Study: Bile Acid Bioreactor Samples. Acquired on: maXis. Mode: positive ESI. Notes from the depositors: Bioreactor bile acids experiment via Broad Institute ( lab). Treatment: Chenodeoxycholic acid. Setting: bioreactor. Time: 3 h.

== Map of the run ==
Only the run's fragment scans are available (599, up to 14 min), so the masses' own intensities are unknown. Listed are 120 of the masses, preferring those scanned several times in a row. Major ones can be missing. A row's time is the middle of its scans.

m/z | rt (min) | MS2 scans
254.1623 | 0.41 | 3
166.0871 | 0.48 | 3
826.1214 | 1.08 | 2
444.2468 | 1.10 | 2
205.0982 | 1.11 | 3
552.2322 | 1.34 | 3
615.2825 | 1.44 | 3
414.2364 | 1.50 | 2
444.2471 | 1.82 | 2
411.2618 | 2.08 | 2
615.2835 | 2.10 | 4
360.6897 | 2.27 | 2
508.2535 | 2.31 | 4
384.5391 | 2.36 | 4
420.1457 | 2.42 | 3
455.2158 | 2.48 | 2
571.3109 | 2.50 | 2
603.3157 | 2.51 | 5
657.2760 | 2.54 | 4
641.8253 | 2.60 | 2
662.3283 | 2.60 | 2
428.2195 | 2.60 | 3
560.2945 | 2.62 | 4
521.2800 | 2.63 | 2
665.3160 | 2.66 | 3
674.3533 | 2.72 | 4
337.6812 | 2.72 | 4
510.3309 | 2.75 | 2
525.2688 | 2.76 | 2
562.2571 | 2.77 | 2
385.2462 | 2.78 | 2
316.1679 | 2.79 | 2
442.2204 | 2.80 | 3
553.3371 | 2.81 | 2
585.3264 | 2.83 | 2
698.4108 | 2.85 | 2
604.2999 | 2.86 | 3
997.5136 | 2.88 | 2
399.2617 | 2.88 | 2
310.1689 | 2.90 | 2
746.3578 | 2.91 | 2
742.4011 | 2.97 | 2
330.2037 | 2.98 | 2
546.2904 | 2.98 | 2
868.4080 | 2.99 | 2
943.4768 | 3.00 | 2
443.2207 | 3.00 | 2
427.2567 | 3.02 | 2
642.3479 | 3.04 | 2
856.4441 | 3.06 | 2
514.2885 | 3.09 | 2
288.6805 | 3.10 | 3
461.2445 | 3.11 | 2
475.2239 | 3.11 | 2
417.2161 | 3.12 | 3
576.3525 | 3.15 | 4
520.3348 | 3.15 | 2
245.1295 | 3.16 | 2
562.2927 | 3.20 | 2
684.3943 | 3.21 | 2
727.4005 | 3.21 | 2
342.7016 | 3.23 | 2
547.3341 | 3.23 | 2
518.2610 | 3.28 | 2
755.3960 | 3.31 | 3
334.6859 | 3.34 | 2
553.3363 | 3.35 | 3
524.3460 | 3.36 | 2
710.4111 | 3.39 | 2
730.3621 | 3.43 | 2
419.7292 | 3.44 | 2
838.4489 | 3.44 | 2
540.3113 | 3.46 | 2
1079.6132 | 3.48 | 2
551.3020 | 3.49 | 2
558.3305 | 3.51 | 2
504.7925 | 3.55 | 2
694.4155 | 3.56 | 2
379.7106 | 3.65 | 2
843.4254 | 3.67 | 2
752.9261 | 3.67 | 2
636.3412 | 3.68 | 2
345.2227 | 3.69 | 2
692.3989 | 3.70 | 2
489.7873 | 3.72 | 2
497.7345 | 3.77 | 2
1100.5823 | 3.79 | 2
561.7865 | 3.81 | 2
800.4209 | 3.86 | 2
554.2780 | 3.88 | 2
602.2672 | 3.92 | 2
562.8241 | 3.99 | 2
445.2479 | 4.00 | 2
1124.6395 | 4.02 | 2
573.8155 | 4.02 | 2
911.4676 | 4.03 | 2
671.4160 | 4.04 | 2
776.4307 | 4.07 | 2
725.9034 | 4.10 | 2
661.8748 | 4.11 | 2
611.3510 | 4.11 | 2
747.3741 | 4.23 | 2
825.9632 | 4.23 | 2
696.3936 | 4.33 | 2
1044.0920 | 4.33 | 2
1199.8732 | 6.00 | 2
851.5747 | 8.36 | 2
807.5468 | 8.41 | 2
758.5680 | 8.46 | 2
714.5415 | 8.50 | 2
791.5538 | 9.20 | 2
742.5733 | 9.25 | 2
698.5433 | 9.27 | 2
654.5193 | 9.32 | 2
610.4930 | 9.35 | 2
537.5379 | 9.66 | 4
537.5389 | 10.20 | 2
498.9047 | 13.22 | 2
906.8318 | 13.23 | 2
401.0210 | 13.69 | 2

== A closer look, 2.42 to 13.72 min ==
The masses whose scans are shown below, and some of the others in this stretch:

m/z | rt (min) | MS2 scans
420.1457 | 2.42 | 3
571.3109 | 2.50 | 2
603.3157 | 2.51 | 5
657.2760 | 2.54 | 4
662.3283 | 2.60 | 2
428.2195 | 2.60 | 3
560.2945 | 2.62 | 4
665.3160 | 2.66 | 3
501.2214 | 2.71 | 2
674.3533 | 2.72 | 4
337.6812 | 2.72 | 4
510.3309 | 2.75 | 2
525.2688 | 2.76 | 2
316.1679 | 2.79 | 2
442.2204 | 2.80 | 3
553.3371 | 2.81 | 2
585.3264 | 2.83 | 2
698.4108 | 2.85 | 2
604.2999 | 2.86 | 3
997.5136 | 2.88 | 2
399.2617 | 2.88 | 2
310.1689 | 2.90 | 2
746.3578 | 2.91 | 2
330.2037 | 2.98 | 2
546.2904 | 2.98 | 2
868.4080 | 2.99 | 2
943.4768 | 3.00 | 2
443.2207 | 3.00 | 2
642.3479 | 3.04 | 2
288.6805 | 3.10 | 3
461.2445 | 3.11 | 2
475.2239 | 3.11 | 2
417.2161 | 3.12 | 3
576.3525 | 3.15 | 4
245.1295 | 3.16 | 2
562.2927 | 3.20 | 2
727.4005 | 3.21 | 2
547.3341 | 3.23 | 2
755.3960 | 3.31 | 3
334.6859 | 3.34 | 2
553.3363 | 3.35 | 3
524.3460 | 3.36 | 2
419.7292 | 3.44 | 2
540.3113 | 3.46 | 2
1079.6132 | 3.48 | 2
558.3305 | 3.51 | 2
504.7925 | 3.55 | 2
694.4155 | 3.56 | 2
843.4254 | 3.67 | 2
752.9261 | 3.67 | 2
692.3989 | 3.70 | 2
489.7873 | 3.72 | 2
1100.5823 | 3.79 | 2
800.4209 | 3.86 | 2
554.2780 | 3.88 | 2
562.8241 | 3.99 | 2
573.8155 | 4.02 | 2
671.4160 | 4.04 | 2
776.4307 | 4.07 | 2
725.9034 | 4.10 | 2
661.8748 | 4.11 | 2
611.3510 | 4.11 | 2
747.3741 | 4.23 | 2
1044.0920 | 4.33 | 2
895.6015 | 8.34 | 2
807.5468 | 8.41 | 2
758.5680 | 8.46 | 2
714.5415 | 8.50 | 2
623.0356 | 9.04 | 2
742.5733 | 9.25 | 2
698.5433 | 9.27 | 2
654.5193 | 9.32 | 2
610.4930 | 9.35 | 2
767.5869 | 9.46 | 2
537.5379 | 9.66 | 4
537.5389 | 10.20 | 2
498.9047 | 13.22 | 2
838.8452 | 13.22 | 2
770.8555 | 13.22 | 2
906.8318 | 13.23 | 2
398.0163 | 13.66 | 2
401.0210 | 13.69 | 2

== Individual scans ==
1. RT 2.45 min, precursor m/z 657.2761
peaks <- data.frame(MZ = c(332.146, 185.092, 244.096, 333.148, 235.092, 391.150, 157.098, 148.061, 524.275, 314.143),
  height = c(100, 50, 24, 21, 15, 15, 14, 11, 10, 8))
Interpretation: C27H41N6O13+; most likely C27H40N6O13 as [M+H]+. No structure assigned. A better scan would help confirm this.
Ranked candidates for C27H40N6O13 [M+H]+:
  CC(C)C(NC(=O)C(CC(=O)O)NC(=O)C1CCC(=O)N1)C(=O)N1CCCC1C(=O)NC(CO)C(=O)NC(CCC(=O)O)C(=O)O (in silico) (0.18)
  other (0.82)
Annotated peaks:
  157.098 C7H13N2O2+
  185.092 C8H13N2O3+
  524.275 C24H38N5O8+ (C3H3NO5 lost)

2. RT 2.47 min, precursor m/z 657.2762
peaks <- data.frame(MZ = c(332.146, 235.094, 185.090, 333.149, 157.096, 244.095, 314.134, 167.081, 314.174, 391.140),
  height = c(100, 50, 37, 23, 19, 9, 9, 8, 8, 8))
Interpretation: C27H41N6O13+; most likely C27H40N6O13 as [M+H]+. No structure assigned. A better scan would help confirm this.
Ranked candidates for C27H40N6O13 [M+H]+:
  CC(C)C(NC(=O)C(CC(=O)O)NC(=O)C1CCC(=O)N1)C(=O)N1CCCC1C(=O)NC(CO)C(=O)NC(CCC(=O)O)C(=O)O (in silico) (0.18)
  other (0.82)
Annotated peaks:
  167.081 C8H11N2O2+

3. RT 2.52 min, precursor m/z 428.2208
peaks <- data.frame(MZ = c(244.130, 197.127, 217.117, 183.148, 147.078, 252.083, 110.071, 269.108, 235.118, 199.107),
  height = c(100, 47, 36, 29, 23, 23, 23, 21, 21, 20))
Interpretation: Tentative composition C19H31N4O7+. The selected precursor is its M+1 isotope peak.

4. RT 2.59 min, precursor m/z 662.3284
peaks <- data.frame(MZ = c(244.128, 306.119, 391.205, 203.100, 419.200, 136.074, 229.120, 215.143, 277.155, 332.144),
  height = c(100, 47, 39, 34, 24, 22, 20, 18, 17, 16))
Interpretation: C29H44N9O9+; most likely C29H43N9O9 as [M+H]+. No structure assigned. Likely class: Polypeptides. A better scan would help confirm this.
Ranked candidates for C29H43N9O9 [M+H]+:
  CC(C)CC(NC(=O)CNC(=O)C(Cc1cnc[nH]1)NC(=O)C1CCC(=O)N1)C(=O)N1CCCC1C(=O)NC(CCC(N)=O)C(=O)O (in silico) (0.11)
  CCC(C)C(NC(=O)CNC(=O)C(Cc1cnc[nH]1)NC(=O)C1CCC(=O)N1)C(=O)N1CCCC1C(=O)NC(CCC(N)=O)C(=O)O (in silico) (0.08)
  other (0.81)
Annotated peaks:
  215.143 C15H19O+

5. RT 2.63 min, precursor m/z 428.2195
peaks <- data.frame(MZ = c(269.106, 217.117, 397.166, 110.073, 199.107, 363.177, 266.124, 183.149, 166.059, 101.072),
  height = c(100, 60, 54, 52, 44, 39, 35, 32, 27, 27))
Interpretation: Formula candidates: C23H30N3O5+, score 0.17. Fragments with one fitting formula: 101.072 C4H9N2O+.

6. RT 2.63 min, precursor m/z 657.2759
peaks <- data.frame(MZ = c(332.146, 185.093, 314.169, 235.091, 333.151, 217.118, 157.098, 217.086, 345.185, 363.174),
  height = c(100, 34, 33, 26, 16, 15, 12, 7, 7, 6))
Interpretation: C27H41N6O13+; most likely C27H40N6O13 as [M+H]+. No structure assigned.
Ranked candidates for C27H40N6O13 [M+H]+:
  CC(C)C(NC(=O)C(CC(=O)O)NC(=O)C1CCC(=O)N1)C(=O)N1CCCC1C(=O)NC(CO)C(=O)NC(CCC(=O)O)C(=O)O (in silico) (0.22)
  other (0.78)
Annotated peaks:
  157.098 C7H13N2O2+
  185.093 C8H13N2O3+
  235.091 C8H15N2O6+

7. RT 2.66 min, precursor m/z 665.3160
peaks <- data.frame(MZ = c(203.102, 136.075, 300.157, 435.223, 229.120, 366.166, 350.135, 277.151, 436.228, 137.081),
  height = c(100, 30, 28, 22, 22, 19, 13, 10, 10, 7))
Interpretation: C30H45N6O11+; most likely C30H44N6O11 as [M+H]+. No structure assigned.
Annotated peaks:
  136.075 C8H10NO+
  277.151 C10H21N4O5+

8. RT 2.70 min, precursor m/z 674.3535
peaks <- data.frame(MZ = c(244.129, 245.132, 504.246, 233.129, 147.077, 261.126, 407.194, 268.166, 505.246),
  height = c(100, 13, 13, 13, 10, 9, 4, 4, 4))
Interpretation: Tentatively CC(N)C(=O)NC(C(=O)N1CCCC1C(=O)NC(Cc1ccc(O)cc1)C(=O)N1CCCC1C(=O)NC(CCC(N)=O)C(=O)O)C(C)C or a related isomer (C32H47N7O9, [M+H]+).
Annotated peaks:
  147.077 C5H11N2O3+
  233.129 C13H17N2O2+

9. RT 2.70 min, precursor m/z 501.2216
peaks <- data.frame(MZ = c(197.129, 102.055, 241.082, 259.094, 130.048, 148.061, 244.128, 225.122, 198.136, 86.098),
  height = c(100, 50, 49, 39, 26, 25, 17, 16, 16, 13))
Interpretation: C21H33N4O10+; most likely C21H32N4O10 as [M+H]+. No structure assigned.
Ranked candidates for C21H32N4O10 [M+H]+:
  CCC(C)C(NC(=O)C1CCC(=O)N1)C(=O)NC(CCC(=O)O)C(=O)NC(CCC(=O)O)C(=O)O (in silico) (0.06)
  CC(C)CC(NC(=O)C1CCC(=O)N1)C(=O)NC(CCC(=O)O)C(=O)NC(CCC(=O)O)C(=O)O (in silico) (0.06)
  other (0.88)
Annotated peaks:
  86.098 C5H12N+
  102.055 C4H8NO2+
  148.061 C5H10NO4+
  197.129 C10H17N2O2+
  241.082 C10H13N2O5+
  244.128 C10H18N3O4+

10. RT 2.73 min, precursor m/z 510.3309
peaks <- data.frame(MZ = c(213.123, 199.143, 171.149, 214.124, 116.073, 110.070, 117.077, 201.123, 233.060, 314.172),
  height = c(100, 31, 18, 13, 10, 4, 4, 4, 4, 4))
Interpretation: Likely CC(C)C(N)C(=O)NC(C(=O)NC(C(=O)N1CCCC1C(=O)N1CCCC1C(=O)O)C(C)C)C(C)C or a close isomer (C25H43N5O6, [M+H]+). Likely class: Polypeptides.
Annotated peaks:
  110.070 C5H8N3+
  171.149 C9H19N2O+
  199.143 C10H19N2O2+
  201.123 C9H17N2O3+
  213.123 C10H17N2O3+
  233.060 C16H9O2+

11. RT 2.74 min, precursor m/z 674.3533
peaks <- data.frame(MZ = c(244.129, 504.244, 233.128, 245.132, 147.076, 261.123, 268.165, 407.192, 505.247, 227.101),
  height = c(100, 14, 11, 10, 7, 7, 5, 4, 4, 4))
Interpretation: Tentatively CC(N)C(=O)NC(C(=O)N1CCCC1C(=O)NC(Cc1ccc(O)cc1)C(=O)N1CCCC1C(=O)NC(CCC(N)=O)C(=O)O)C(C)C or a related isomer (C32H47N7O9, [M+H]+).
Annotated peaks:
  147.076 C5H11N2O3+
  233.128 C13H17N2O2+
  261.123 C14H17N2O3+
  268.165 C13H22N3O3+

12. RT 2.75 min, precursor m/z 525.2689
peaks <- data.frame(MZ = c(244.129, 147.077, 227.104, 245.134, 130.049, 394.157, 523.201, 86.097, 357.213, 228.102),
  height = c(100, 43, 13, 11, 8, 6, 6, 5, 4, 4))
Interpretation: C23H37N6O8+; most likely C23H36N6O8 as [M+H]+. No structure assigned. Likely class: Polypeptides.
Ranked candidates for C23H36N6O8 [M+H]+:
  CC(C)CC(NC(=O)CNC(=O)C1CCC(=O)N1)C(=O)N1CCCC1C(=O)NC(CCC(N)=O)C(=O)O (in silico) (0.06)
  CCC(C)C(NC(=O)CNC(=O)C1CCC(=O)N1)C(=O)N1CCCC1C(=O)NC(CCC(N)=O)C(=O)O (in silico) (0.04)
  other (0.90)
Annotated peaks:
  86.097 C5H12N+
  130.049 C5H8NO3+
  147.077 C5H11N2O3+
  228.102 C14H14NO2+
  244.129 C10H18N3O4+
  394.157 C18H24N3O7+ (C5H13N3O lost)

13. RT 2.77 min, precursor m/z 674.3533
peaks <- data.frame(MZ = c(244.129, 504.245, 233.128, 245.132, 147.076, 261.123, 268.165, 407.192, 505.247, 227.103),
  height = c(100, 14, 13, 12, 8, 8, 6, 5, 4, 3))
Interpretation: Tentatively CC(N)C(=O)NC(C(=O)N1CCCC1C(=O)NC(Cc1ccc(O)cc1)C(=O)N1CCCC1C(=O)NC(CCC(N)=O)C(=O)O)C(C)C or a related isomer (C32H47N7O9, [M+H]+).
Annotated peaks:
  147.076 C5H11N2O3+
  233.128 C13H17N2O2+
  268.165 C13H22N3O3+

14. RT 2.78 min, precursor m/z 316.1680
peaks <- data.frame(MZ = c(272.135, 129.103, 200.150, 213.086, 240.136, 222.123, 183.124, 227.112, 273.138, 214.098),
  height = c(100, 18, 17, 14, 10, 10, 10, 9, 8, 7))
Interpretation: Formula candidates: C14H26N3O3S+, score 0.17.

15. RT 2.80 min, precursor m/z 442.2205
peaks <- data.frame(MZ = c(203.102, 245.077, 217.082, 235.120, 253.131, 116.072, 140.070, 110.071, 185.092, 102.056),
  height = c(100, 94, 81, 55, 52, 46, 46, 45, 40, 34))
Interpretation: Fragments with one fitting formula: 116.072 C5H10NO2+, 102.056 C4H8NO2+.

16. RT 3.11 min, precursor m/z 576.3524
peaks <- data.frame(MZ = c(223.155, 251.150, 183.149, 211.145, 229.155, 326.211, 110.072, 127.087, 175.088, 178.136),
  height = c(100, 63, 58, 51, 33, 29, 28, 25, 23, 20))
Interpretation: C28H46N7O6+; most likely C28H45N7O6 as [M+H]+. No structure assigned.
Ranked candidates for C28H45N7O6 [M+H]+:
  CC(C)CC(NC(=O)C1CCCN1C(=O)C(CC(C)C)NC(=O)C(N)Cc1cnc[nH]1)C(=O)N1CCCC1C(=O)O (0.21)
  other (0.79)
Annotated peaks:
  110.072 C5H8N3+
  127.087 C6H11N2O+
  175.088 C10H11N2O+
  183.149 C10H19N2O+
  211.145 C11H19N2O2+
  229.155 C11H21N2O3+

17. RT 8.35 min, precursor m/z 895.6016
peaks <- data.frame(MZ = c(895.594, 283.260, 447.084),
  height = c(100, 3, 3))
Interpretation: Tentatively CCCCCCCCCCCCCCCC(=O)OCCOCCOCCOCCOCCOCCOCCOCCOCCOCCOCCOCCOCCOCCO or a related isomer (C44H88O16, [M+Na]+). A better scan would help confirm this.
Annotated peaks:
  283.260 C18H35O2+
  895.594 C44H88NaO16+ (precursor)

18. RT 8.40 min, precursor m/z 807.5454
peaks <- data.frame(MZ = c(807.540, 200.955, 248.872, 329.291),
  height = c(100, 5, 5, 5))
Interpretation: Tentative composition C40H80NaO14+. Another ion of the same compound would help confirm this.

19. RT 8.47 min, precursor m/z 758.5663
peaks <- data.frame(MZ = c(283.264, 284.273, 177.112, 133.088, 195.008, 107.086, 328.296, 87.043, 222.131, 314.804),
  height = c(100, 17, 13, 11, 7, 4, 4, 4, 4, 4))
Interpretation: Tentatively CCCCCCCCCCCCCCCC(=O)OCCOCCOCCOCCOCCOCCOCCOCCOCCOCCOCCO or a related isomer (C38H76O13, [M+NH4]+).
Annotated peaks:
  177.112 C8H17O4+
  283.264 C18H35O2+

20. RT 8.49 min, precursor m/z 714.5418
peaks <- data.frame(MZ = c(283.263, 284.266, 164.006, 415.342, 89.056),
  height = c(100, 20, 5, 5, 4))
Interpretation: Tentative composition C36H76NO12+. Another ion of the same compound would help confirm this.
Annotated peaks:
  283.263 C18H35O2+

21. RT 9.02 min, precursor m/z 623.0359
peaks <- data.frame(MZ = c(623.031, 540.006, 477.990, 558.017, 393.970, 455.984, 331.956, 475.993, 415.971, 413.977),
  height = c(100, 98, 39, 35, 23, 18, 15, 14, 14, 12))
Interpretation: Formula candidates: C22H23O17S2+, score 0.09.

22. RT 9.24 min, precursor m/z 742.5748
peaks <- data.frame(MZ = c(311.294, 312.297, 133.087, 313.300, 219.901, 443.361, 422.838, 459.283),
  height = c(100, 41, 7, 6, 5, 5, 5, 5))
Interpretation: Tentatively CCCCCCCCCCCCCCCCCC(=O)OCCOCCOCCOCCOCCOCCOCCOCCOCCOCCO or a related isomer (C38H76O12, [M+NH4]+). Likely class: Fatty Acyls.
Annotated peaks:
  133.087 C6H13O3+
  311.294 C20H39O2+
  459.283 C20H43O11+

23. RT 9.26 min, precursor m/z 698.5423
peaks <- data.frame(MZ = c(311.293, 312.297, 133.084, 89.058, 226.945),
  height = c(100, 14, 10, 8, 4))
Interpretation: Likely CCCCCCCCCCCCCCCCCC(=O)OCCOCCOCCOCCOCCOCCOCCOCCOCCO or a close isomer (C36H72O11, [M+NH4]+).
Annotated peaks:
  89.058 C4H9O2+
  311.293 C20H39O2+

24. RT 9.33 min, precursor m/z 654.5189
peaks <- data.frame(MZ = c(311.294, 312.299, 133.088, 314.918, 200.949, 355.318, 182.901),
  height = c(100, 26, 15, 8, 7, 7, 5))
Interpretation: Likely CCCCCCCCCCCCCCCCCC(=O)OCCOCCOCCOCCOCCOCCOCCOCCO or a close isomer (C34H68O10, [M+NH4]+).
Annotated peaks:
  311.294 C20H39O2+
  355.318 C22H43O3+

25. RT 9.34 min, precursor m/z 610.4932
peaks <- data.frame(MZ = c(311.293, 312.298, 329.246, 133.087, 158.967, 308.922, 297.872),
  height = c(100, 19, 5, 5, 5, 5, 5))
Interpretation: Tentatively CCCCCCCCCCCCCCCCCC(=O)OCCOCCOCCOCCOCCOCCOCCO or a related isomer (C32H64O9, [M+NH4]+). Likely class: Fatty Acyls.
Annotated peaks:
  311.293 C20H39O2+
  329.246 C22H33O2+

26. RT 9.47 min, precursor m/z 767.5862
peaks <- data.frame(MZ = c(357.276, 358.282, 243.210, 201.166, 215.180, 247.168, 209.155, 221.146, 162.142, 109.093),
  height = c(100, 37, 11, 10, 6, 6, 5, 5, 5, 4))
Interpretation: Tentatively CC(CCC(=O)OC1CCC2(C)C(C1)CC(O)C1C2CCC2(C)C(C(C)CCC(=O)O)CCC12)C1CCC2C3CC(O)C4CC(O)CCC4(C)C3CCC12C or a related isomer (C48H78O7, [M+H]+). A better scan would help confirm this.
Annotated peaks:
  201.166 C15H21+
  209.155 C13H21O2+
  215.180 C16H23+
  243.210 C18H27+
  247.168 C16H23O2+
  357.276 C24H37O2+

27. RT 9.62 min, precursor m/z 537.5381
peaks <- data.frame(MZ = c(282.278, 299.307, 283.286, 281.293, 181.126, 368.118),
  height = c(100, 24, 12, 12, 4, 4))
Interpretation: Tentatively N-[2-(hexadecanoylamino)ethyl]hexadecanamide, CCCCCCCCCCCCCCCC(=O)NCCNC(=O)CCCCCCCCCCCCCCC or a related isomer (C34H68N2O2, [M+H]+).
Annotated peaks:
  281.293 C18H37N2+
  282.278 C18H36NO+
  299.307 C18H39N2O+

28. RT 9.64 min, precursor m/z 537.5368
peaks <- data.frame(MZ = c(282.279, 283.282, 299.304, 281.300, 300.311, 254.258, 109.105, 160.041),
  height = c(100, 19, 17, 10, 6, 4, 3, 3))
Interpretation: Tentatively N-[2-(hexadecanoylamino)ethyl]hexadecanamide, CCCCCCCCCCCCCCCC(=O)NCCNC(=O)CCCCCCCCCCCCCCC or a related isomer (C34H68N2O2, [M+H]+). Likely class: Fatty Acyls.
Annotated peaks:
  282.279 C18H36NO+
  299.304 C18H39N2O+

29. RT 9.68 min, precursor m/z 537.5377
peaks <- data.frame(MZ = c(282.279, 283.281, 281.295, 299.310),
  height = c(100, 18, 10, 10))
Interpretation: Tentatively N-[2-(hexadecanoylamino)ethyl]hexadecanamide, CCCCCCCCCCCCCCCC(=O)NCCNC(=O)CCCCCCCCCCCCCCC or a related isomer (C34H68N2O2, [M+H]+). Likely class: Fatty Acyls.
Annotated peaks:
  281.295 C18H37N2+
  282.279 C18H36NO+

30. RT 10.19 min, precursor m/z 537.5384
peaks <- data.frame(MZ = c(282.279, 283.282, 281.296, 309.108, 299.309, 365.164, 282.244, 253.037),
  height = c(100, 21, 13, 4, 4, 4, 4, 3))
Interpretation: Tentatively N-[2-(hexadecanoylamino)ethyl]hexadecanamide, CCCCCCCCCCCCCCCC(=O)NCCNC(=O)CCCCCCCCCCCCCCC or a related isomer (C34H68N2O2, [M+H]+).
Ranked candidates for C34H68N2O2 [M+H]+:
  N-[2-(hexadecanoylamino)ethyl]hexadecanamide, CCCCCCCCCCCCCCCC(=O)NCCNC(=O)CCCCCCCCCCCCCCC (0.41)
  other (0.59)
Annotated peaks:
  281.296 C18H37N2+
  282.279 C18H36NO+

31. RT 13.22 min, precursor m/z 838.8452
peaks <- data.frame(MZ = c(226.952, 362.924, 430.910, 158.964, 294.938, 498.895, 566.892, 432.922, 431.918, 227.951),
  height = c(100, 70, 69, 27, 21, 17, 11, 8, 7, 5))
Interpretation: Reads as salt cluster ion (C12H8O20F6Na11+).

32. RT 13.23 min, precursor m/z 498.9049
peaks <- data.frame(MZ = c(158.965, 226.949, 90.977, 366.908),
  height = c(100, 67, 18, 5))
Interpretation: Reads as salt cluster ion.

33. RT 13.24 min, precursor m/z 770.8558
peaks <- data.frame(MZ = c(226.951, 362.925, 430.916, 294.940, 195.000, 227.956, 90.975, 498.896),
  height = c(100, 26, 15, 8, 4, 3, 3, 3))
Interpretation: Reads as salt cluster ion. A better scan would help confirm this.

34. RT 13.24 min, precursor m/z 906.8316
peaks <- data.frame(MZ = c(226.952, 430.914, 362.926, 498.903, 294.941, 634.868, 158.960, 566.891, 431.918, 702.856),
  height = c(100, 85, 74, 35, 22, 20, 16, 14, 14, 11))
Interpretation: Reads as salt cluster ion.

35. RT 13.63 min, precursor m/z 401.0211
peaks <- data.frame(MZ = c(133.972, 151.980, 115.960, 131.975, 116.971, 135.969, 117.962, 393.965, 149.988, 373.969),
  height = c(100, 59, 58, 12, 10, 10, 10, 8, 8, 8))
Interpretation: Reads as inorganic or metal-containing ion.

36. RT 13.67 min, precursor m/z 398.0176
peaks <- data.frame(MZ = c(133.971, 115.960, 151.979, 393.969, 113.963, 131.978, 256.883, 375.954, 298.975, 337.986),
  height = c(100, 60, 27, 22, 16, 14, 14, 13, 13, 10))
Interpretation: Reads as inorganic or metal-containing ion.

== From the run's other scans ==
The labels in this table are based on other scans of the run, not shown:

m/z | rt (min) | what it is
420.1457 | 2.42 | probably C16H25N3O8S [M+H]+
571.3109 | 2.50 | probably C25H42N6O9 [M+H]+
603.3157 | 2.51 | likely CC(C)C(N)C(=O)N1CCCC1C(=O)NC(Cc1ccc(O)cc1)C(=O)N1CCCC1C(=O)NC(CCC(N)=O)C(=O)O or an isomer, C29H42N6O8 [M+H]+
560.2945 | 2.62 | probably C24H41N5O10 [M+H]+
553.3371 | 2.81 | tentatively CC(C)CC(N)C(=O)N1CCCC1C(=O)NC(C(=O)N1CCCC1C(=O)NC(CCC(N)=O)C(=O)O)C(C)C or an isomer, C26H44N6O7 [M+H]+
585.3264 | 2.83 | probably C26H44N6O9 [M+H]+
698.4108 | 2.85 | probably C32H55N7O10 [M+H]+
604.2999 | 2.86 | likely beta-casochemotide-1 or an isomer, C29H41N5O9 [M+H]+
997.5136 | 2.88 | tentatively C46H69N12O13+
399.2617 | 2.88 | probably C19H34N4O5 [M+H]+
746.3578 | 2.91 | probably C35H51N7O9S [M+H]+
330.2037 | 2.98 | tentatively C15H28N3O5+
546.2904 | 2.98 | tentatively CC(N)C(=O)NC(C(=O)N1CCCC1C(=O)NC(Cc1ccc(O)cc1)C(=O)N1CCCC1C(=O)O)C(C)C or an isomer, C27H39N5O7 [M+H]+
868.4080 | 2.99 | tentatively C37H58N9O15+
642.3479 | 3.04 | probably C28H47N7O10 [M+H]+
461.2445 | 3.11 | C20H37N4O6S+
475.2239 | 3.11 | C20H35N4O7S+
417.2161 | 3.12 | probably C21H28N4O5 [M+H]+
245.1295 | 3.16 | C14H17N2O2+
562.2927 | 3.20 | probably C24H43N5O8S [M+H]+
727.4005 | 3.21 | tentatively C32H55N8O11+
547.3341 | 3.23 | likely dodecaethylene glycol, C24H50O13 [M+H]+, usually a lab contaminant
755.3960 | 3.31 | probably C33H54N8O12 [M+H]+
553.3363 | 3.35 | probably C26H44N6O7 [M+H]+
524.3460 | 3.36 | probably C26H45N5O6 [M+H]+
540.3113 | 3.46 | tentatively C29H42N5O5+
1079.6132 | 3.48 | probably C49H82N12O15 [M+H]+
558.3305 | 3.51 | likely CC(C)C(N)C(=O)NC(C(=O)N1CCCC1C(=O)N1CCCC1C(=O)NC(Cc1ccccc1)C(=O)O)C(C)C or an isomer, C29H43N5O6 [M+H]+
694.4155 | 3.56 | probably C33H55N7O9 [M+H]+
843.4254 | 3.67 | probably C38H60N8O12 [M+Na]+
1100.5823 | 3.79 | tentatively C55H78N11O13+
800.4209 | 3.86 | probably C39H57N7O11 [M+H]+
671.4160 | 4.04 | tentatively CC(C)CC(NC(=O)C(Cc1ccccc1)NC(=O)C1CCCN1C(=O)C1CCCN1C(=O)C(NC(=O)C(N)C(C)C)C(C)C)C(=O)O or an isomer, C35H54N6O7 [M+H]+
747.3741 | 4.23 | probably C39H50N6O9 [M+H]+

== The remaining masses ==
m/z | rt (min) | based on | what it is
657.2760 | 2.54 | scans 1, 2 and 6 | probably C27H40N6O13 [M+H]+
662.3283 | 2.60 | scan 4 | probably C29H43N9O9 [M+H]+
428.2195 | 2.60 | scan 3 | perhaps an isotope peak of C19H31N4O7+
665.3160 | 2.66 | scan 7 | probably C30H44N6O11 [M+H]+
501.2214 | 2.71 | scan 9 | probably C21H32N4O10 [M+H]+
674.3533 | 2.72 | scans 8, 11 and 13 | tentatively CC(N)C(=O)NC(C(=O)N1CCCC1C(=O)NC(Cc1ccc(O)cc1)C(=O)N1CCCC1C(=O)NC(CCC(N)=O)C(=O)O)C(C)C or an isomer, C32H47N7O9 [M+H]+
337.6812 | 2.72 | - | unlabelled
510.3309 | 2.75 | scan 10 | likely CC(C)C(N)C(=O)NC(C(=O)NC(C(=O)N1CCCC1C(=O)N1CCCC1C(=O)O)C(C)C)C(C)C or an isomer, C25H43N5O6 [M+H]+
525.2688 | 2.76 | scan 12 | probably C23H36N6O8 [M+H]+
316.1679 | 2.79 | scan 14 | unlabelled
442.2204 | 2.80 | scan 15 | unlabelled
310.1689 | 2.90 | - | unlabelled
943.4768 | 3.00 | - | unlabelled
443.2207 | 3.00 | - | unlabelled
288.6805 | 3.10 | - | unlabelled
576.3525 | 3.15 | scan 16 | probably C28H45N7O6 [M+H]+
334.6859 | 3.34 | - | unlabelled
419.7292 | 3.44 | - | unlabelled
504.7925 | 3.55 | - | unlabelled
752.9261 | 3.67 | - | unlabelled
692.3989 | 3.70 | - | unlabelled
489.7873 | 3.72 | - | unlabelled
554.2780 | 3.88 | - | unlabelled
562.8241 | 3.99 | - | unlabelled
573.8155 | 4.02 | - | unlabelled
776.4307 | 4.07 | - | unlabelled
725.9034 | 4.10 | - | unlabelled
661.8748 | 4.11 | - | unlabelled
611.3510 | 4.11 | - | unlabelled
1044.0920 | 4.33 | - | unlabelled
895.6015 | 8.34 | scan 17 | tentatively CCCCCCCCCCCCCCCC(=O)OCCOCCOCCOCCOCCOCCOCCOCCOCCOCCOCCOCCOCCOCCO or an isomer, C44H88O16 [M+Na]+, usually a lab contaminant
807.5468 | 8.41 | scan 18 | tentatively C40H80NaO14+
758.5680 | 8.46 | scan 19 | tentatively CCCCCCCCCCCCCCCC(=O)OCCOCCOCCOCCOCCOCCOCCOCCOCCOCCOCCO or an isomer, C38H76O13 [M+NH4]+, usually a lab contaminant
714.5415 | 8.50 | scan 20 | tentatively C36H76NO12+
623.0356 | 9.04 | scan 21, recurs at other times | unlabelled (perhaps background, or a peak's tail)
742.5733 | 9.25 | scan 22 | tentatively CCCCCCCCCCCCCCCCCC(=O)OCCOCCOCCOCCOCCOCCOCCOCCOCCOCCO or an isomer, C38H76O12 [M+NH4]+, usually a lab contaminant
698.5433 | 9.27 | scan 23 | likely CCCCCCCCCCCCCCCCCC(=O)OCCOCCOCCOCCOCCOCCOCCOCCOCCO or an isomer, C36H72O11 [M+NH4]+, usually a lab contaminant
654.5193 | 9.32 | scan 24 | likely CCCCCCCCCCCCCCCCCC(=O)OCCOCCOCCOCCOCCOCCOCCOCCO or an isomer, C34H68O10 [M+NH4]+, usually a lab contaminant
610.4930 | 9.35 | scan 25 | tentatively CCCCCCCCCCCCCCCCCC(=O)OCCOCCOCCOCCOCCOCCOCCO or an isomer, C32H64O9 [M+NH4]+, usually a lab contaminant
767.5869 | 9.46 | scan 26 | tentatively CC(CCC(=O)OC1CCC2(C)C(C1)CC(O)C1C2CCC2(C)C(C(C)CCC(=O)O)CCC12)C1CCC2C3CC(O)C4CC(O)CCC4(C)C3CCC12C or an isomer, C48H78O7 [M+H]+
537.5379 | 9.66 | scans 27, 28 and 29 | tentatively N-[2-(hexadecanoylamino)ethyl]hexadecanamide or an isomer, C34H68N2O2 [M+H]+, usually a lab contaminant
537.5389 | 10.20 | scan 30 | tentatively N-[2-(hexadecanoylamino)ethyl]hexadecanamide or an isomer, C34H68N2O2 [M+H]+, usually a lab contaminant
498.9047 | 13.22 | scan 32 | probably a salt cluster ion
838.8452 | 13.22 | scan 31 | probably a salt cluster ion
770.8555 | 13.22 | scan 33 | probably a salt cluster ion
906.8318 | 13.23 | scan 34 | probably a salt cluster ion
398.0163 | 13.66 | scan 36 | probably an inorganic or metal-containing ion
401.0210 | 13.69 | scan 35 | probably an inorganic or metal-containing ion